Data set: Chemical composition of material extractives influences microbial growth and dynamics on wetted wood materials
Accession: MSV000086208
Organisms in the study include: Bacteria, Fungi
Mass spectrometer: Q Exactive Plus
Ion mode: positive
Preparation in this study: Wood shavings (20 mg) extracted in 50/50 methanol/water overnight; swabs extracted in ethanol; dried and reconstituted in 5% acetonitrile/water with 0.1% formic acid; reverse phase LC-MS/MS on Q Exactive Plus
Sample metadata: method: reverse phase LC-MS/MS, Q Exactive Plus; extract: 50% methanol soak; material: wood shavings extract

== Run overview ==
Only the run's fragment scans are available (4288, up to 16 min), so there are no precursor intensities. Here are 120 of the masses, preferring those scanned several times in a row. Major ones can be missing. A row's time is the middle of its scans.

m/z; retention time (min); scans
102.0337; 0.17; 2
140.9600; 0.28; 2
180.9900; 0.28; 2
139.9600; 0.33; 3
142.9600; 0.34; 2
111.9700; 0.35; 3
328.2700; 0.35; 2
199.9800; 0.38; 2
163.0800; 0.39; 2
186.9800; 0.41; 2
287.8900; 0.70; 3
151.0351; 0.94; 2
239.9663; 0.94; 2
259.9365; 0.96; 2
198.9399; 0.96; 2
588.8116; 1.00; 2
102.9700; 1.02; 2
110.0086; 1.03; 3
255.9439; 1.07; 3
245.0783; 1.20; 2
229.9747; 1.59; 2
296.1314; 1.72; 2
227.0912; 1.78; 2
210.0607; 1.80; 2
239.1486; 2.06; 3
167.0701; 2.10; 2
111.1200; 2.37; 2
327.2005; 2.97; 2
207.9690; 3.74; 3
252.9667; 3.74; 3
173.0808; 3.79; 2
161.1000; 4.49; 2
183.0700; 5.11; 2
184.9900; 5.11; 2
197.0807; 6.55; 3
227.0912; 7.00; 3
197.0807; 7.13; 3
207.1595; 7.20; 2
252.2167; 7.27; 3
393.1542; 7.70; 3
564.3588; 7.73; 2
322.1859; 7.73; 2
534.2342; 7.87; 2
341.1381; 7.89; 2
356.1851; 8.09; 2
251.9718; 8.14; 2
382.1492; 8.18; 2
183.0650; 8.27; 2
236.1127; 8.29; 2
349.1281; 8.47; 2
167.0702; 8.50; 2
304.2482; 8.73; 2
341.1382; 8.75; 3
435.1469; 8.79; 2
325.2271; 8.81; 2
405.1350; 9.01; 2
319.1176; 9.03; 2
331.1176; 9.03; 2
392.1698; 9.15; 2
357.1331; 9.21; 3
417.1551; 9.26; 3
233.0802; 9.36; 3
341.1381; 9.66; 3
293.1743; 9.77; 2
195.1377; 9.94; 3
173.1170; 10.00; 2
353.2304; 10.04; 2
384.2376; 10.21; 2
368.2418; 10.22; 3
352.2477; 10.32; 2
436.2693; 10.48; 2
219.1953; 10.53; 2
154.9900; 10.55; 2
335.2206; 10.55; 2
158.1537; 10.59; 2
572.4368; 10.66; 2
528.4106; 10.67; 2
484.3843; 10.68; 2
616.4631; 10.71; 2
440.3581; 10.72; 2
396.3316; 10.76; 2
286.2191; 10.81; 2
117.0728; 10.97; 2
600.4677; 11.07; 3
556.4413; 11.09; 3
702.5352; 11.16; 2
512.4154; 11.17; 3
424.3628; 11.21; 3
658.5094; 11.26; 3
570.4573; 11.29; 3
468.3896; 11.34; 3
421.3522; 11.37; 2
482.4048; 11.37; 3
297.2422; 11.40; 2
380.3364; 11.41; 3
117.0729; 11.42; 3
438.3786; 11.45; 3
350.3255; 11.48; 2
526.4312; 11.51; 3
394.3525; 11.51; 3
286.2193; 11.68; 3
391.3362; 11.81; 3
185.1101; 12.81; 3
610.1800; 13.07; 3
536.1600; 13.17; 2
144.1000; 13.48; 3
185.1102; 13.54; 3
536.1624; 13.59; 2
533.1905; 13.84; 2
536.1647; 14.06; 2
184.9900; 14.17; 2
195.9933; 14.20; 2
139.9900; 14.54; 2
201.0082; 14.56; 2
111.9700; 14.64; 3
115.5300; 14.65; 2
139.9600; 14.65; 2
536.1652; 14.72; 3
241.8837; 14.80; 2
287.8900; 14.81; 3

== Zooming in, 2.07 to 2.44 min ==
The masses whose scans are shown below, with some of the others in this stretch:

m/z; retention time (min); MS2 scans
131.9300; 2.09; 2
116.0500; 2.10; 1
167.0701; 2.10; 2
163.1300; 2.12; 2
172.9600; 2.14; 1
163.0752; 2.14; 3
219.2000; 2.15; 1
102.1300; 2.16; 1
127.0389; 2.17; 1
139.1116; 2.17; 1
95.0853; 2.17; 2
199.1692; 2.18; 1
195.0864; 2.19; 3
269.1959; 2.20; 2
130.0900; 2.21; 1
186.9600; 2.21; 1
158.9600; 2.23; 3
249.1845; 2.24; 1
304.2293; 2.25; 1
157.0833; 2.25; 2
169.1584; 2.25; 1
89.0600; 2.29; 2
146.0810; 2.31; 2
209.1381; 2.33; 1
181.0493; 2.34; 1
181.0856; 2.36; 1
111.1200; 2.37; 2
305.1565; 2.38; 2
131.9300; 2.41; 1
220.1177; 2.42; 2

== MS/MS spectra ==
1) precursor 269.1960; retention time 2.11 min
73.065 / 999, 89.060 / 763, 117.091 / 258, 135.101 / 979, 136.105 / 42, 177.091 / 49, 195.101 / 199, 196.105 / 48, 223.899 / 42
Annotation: Ion formula C12H29O6+; adduct and structure open. (p = 1.00). Class: Organooxygen compounds.
Peak formulas, by exact mass: 135.101 C6H15O3+; 117.091 C6H13O2+; 89.060 C4H9O2+; 73.065 C4H9O+

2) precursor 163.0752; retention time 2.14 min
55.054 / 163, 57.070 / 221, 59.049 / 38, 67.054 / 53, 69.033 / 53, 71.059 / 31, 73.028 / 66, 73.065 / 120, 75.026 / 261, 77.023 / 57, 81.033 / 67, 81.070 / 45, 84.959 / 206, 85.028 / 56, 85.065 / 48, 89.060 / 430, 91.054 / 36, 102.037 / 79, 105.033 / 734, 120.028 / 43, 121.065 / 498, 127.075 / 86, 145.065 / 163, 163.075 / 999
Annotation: Ion formula C10H11O2+; adduct and structure open. (p = 1.00).
Peak formulas, by exact mass: 163.075 C10H11O2+ precursor; 145.065 C10H9O+ (loss of H2O); 121.065 C8H9O+ (loss of C2H2O); 105.033 C7H5O+ (loss of C3H6O); 91.054 C7H7+ (loss of C3H4O2); 85.028 C4H5O2+ (loss of C6H6); 81.070 C6H9+ (loss of C4H2O2); 81.033 C5H5O+ (loss of C5H6O); 73.028 C3H5O2+ (loss of C7H6); 69.033 C4H5O+ (loss of C6H6O); 67.054 C5H7+ (loss of C5H4O2); 59.049 C3H7O+; 55.054 C4H7+

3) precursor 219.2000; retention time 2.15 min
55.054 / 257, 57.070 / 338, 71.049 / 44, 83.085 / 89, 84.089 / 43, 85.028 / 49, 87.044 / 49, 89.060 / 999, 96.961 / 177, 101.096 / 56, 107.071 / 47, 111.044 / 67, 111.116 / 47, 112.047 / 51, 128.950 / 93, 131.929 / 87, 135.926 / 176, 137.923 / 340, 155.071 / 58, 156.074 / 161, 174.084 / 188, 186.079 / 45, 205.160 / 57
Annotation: Unknown.

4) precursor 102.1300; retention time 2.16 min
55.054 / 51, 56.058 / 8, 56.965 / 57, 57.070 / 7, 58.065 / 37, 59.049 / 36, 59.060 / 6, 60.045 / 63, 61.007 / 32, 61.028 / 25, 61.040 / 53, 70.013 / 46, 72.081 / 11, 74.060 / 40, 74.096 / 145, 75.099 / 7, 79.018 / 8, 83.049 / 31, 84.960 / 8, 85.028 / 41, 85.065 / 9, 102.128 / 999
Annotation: Ion C6H16N+, likely [M+H]+ of C6H15N; structure open.

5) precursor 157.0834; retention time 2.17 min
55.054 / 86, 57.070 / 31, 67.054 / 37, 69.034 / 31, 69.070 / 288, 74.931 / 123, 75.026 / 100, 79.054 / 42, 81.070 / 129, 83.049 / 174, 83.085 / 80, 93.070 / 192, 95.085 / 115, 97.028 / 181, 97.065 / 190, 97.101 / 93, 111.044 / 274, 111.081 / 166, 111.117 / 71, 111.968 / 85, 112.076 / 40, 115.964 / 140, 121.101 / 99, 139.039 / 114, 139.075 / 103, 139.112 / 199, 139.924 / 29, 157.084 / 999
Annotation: Tentative composition C6H14NaO3+. A better scan would help confirm this.

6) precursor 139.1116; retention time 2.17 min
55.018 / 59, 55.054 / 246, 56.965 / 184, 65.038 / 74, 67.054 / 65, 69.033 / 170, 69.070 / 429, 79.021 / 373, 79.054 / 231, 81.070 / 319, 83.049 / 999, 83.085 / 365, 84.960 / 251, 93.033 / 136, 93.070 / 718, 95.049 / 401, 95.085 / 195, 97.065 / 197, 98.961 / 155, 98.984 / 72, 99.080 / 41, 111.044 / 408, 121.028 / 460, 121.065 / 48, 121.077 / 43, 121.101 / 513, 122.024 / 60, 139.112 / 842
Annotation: Ion formula C9H15O+; adduct and structure open. (p = 1.00).
Peak formulas, by exact mass: 139.112 C9H15O+ precursor; 121.101 C9H13+ (loss of H2O); 99.080 C6H11O+ (loss of C3H4); 97.065 C6H9O+ (loss of C3H6); 95.085 C7H11+ (loss of C2H4O); 95.049 C6H7O+ (loss of C3H8); 93.070 C7H9+ (loss of C2H6O); 83.085 C6H11+ (loss of C3H4O); 83.049 C5H7O+ (loss of C4H8); 81.070 C6H9+ (loss of C3H6O); 79.054 C6H7+ (loss of C3H8O); 69.070 C5H9+ (loss of C4H6O); 69.033 C4H5O+ (loss of C5H10); 67.054 C5H7+ (loss of C4H8O); 65.038 C5H5+ (loss of C4H10O); 55.054 C4H7+ (loss of C5H8O); 55.018 C3H3O+ (loss of C6H12)

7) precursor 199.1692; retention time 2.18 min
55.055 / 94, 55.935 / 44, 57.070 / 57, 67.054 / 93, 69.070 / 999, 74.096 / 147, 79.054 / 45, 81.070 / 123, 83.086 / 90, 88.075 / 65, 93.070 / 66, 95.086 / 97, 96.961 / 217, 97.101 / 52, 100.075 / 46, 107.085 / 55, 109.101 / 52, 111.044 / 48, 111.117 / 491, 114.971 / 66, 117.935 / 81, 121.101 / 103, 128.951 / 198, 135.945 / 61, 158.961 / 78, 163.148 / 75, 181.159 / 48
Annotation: Ion C12H23O2+, likely [M+H]+ of C12H22O2; structure open. (p = 0.87).
Peak formulas, by exact mass: 181.159 C12H21O+ (loss of H2O); 163.148 C12H19+ (loss of 2 H2O); 121.101 C9H13+; 111.117 C8H15+ (loss of C4H8O2); 109.101 C8H13+ (loss of C4H10O2); 107.085 C8H11+; 97.101 C7H13+; 95.086 C7H11+; 93.070 C7H9+; 83.086 C6H11+; 81.070 C6H9+; 79.054 C6H7+; 69.070 C5H9+; 67.054 C5H7+; 57.070 C4H9+; 55.055 C4H7+

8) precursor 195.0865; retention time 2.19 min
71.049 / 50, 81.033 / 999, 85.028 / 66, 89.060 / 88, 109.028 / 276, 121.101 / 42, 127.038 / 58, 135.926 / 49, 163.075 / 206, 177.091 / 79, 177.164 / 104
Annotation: Ion C7H15O6+, likely [M+H]+ of C7H14O6; structure open. (p = 0.98). Class: Organooxygen compounds.
Peak formulas, by exact mass: 127.038 C6H7O3+; 109.028 C6H5O2+; 89.060 C4H9O2+; 85.028 C4H5O2+; 81.033 C5H5O+; 71.049 C4H7O+
Possible structures for C7H14O6 [M+H]+ (probability): Quebrachitol, COC1C(O)C(O)C(O)C(O)C1O, p=0.29; other, p=0.71

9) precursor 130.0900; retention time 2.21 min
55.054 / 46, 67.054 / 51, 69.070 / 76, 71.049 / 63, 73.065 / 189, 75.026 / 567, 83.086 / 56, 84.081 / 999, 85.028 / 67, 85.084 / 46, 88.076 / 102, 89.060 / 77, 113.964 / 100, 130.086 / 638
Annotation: No confident match or formula.

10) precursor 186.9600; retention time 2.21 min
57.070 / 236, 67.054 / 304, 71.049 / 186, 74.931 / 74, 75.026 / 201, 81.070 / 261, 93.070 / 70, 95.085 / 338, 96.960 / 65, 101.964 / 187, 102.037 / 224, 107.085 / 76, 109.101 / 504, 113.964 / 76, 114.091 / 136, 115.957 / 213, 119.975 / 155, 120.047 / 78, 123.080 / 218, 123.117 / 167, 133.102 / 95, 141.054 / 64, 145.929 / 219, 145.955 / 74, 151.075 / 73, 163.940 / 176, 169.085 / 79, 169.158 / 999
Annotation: Likely inorganic or metal-containing ion. A better scan would help confirm this. (p = 0.78)

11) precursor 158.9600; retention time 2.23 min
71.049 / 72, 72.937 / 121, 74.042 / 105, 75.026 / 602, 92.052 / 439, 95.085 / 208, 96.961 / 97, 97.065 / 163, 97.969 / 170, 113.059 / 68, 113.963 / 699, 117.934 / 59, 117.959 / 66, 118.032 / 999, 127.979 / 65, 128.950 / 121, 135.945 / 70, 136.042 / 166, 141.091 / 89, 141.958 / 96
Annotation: Neutral losses: CH2O to 128.950.

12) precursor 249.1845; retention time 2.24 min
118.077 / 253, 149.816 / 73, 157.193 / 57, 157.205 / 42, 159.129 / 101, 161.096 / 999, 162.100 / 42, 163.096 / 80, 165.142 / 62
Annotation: Ion C16H25O2+, likely [M+H]+ of C16H24O2; structure open. (p = 0.80).
Peak formulas, by exact mass: 161.096 C11H13O+ (loss of C5H12O); 118.077 C9H10+•

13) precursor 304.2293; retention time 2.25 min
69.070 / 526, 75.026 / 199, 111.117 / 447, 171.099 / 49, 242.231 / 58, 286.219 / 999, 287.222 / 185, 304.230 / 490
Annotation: Ranked ion formulas (unconfirmed): C16H34NO2S+, score 0.23. Neutral losses: H2O to 286.219. By mass alone: 111.117 C8H15+, 69.070 C5H9+.

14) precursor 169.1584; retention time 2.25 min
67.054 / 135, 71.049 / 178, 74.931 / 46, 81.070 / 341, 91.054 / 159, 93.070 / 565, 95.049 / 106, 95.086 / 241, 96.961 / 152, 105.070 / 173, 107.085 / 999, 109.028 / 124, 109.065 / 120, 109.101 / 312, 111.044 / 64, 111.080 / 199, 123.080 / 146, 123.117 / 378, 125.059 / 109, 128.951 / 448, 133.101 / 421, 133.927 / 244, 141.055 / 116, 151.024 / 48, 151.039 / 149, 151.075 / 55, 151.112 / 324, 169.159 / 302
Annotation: Ion C11H21O+, likely [M+H]+ of C11H20O; structure open.

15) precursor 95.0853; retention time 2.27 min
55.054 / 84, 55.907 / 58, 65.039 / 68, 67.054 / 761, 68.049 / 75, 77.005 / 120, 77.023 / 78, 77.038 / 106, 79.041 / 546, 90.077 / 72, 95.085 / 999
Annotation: Ion formula C7H11+; adduct and structure open.

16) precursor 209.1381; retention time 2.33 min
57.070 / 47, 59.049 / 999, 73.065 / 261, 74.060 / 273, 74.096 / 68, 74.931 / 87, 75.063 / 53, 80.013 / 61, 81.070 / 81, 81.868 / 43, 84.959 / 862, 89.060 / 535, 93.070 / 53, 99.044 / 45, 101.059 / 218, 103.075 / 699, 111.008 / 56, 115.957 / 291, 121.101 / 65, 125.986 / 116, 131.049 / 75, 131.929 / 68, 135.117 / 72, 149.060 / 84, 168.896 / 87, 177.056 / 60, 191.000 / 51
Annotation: [M+H]+ of C9H20O5, probably COCCOCCOCCOCCO. (p = 0.76). Class: Organooxygen compounds.
Peak formulas, by exact mass: 103.075 C5H11O2+ from *CCOCCOC; 101.059 C5H9O2+; 99.044 C5H7O2+; 93.070 C7H9+; 89.060 C4H9O2+; 81.070 C6H9+; 73.065 C4H9O+; 59.049 C3H7O+; 57.070 C4H9+
Possible structures for C9H20O5 [M+H]+ (probability): COCCOCCOCCOCCO, p=0.76; other, p=0.24

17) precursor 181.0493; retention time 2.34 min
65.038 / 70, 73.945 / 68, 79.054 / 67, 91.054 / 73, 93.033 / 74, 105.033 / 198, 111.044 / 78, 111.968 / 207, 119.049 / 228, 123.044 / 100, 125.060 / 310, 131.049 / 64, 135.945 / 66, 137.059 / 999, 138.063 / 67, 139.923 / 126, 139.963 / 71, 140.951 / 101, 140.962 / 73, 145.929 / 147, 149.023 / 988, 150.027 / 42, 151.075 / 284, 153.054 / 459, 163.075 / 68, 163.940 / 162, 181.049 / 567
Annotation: Ion C9H9O4+, likely [M+H]+ of C9H8O4; structure open. (p = 0.85).
Peak formulas, by exact mass: 181.049 C9H9O4+ precursor; 153.054 C8H9O3+ (loss of CO); 149.023 C8H5O3+ (loss of CH4O); 137.059 C8H9O2+ (loss of CO2); 125.060 C7H9O2+ (loss of C2O2); 123.044 C7H7O2+ (loss of C2H2O2); 119.049 C8H7O+ (loss of CH2O3); 111.044 C6H7O2+ (loss of C3H2O2); 105.033 C7H5O+ (loss of C2H4O3); 93.033 C6H5O+ (loss of C3H4O3); 91.054 C7H7+ (loss of C2H2O4); 79.054 C6H7+; 65.038 C5H5+

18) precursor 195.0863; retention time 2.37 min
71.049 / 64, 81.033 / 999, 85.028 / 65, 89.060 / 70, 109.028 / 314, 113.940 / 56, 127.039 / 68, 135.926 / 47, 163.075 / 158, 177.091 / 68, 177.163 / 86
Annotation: Tentative: Quebrachitol (C7H14O6, [M+H]+), COC1C(O)C(O)C(O)C(O)C1O, or a close isomer. Belongs to Organic oxygen compounds > Organooxygen compounds.
Peak formulas, by exact mass: 127.039 C6H7O3+; 109.028 C6H5O2+; 85.028 C4H5O2+; 81.033 C5H5O+; 71.049 C4H7O+

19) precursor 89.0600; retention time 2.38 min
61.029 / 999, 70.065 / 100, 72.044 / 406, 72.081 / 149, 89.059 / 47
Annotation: Ion formula C4H9O2+; adduct and structure open. May be an in-source fragment. (p = 0.92).
Peak formulas, by exact mass: 89.059 C4H9O2+ precursor; 61.029 C2H5O2+ (loss of C2H4)

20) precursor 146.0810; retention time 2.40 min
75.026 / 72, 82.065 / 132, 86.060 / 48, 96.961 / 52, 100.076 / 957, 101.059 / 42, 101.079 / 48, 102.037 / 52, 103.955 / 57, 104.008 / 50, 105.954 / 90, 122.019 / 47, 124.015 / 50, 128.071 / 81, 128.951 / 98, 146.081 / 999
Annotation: Ion C6H12NO3+, likely [M+H]+ of C6H11NO3; structure open. (p = 0.96). Class: Carboxylic acids and derivatives.
Peak formulas, by exact mass: 146.081 C6H12NO3+ precursor; 128.071 C6H10NO2+ (loss of H2O); 101.059 C5H9O2+ (loss of CH3NO); 100.076 C5H10NO+ (loss of CH2O2); 86.060 C4H8NO+ (loss of C2H4O2); 82.065 C5H8N+ (loss of CH2O2 + H2O)

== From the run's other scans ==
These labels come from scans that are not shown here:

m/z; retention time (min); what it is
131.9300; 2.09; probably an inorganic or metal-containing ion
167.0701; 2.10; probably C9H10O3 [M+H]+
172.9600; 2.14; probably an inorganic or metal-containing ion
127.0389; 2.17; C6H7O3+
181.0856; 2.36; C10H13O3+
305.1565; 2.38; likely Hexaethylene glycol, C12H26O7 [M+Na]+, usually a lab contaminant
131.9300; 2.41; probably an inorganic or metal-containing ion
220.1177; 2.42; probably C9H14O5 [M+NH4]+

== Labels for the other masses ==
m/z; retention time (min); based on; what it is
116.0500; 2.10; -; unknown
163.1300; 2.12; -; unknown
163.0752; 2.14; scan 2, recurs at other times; C10H11O2+ (perhaps background, or a peak's tail)
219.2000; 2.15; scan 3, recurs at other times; unknown (perhaps background, or a peak's tail)
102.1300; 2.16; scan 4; probably C6H15N [M+H]+
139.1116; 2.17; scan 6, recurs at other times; C9H15O+ (perhaps background, or a peak's tail)
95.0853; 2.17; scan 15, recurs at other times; probably C7H11+ (perhaps background, or a peak's tail)
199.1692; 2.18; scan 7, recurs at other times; probably C12H22O2 [M+H]+ (perhaps background, or a peak's tail)
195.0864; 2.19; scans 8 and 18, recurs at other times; tentatively Quebrachitol or an isomer, C7H14O6 [M+H]+ (perhaps background, or a peak's tail)
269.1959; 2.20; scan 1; C12H29O6+
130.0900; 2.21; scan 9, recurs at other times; unknown (perhaps background, or a peak's tail)
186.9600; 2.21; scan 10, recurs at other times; probably an inorganic or metal-containing ion (perhaps background, or a peak's tail)
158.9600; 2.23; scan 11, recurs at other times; unknown (perhaps background, or a peak's tail)
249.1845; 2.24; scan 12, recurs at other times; probably C16H24O2 [M+H]+ (perhaps background, or a peak's tail)
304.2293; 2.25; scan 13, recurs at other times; unknown (perhaps background, or a peak's tail)
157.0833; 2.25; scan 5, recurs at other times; tentatively C6H14NaO3+ (perhaps background, or a peak's tail)
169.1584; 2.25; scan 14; probably C11H20O [M+H]+
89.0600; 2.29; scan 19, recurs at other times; C4H9O2+ (perhaps background, or a peak's tail)
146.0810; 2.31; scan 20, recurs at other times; probably C6H11NO3 [M+H]+ (perhaps background, or a peak's tail)
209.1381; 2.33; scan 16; likely COCCOCCOCCOCCO, C9H20O5 [M+H]+, usually a lab contaminant
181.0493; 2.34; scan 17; probably C9H8O4 [M+H]+
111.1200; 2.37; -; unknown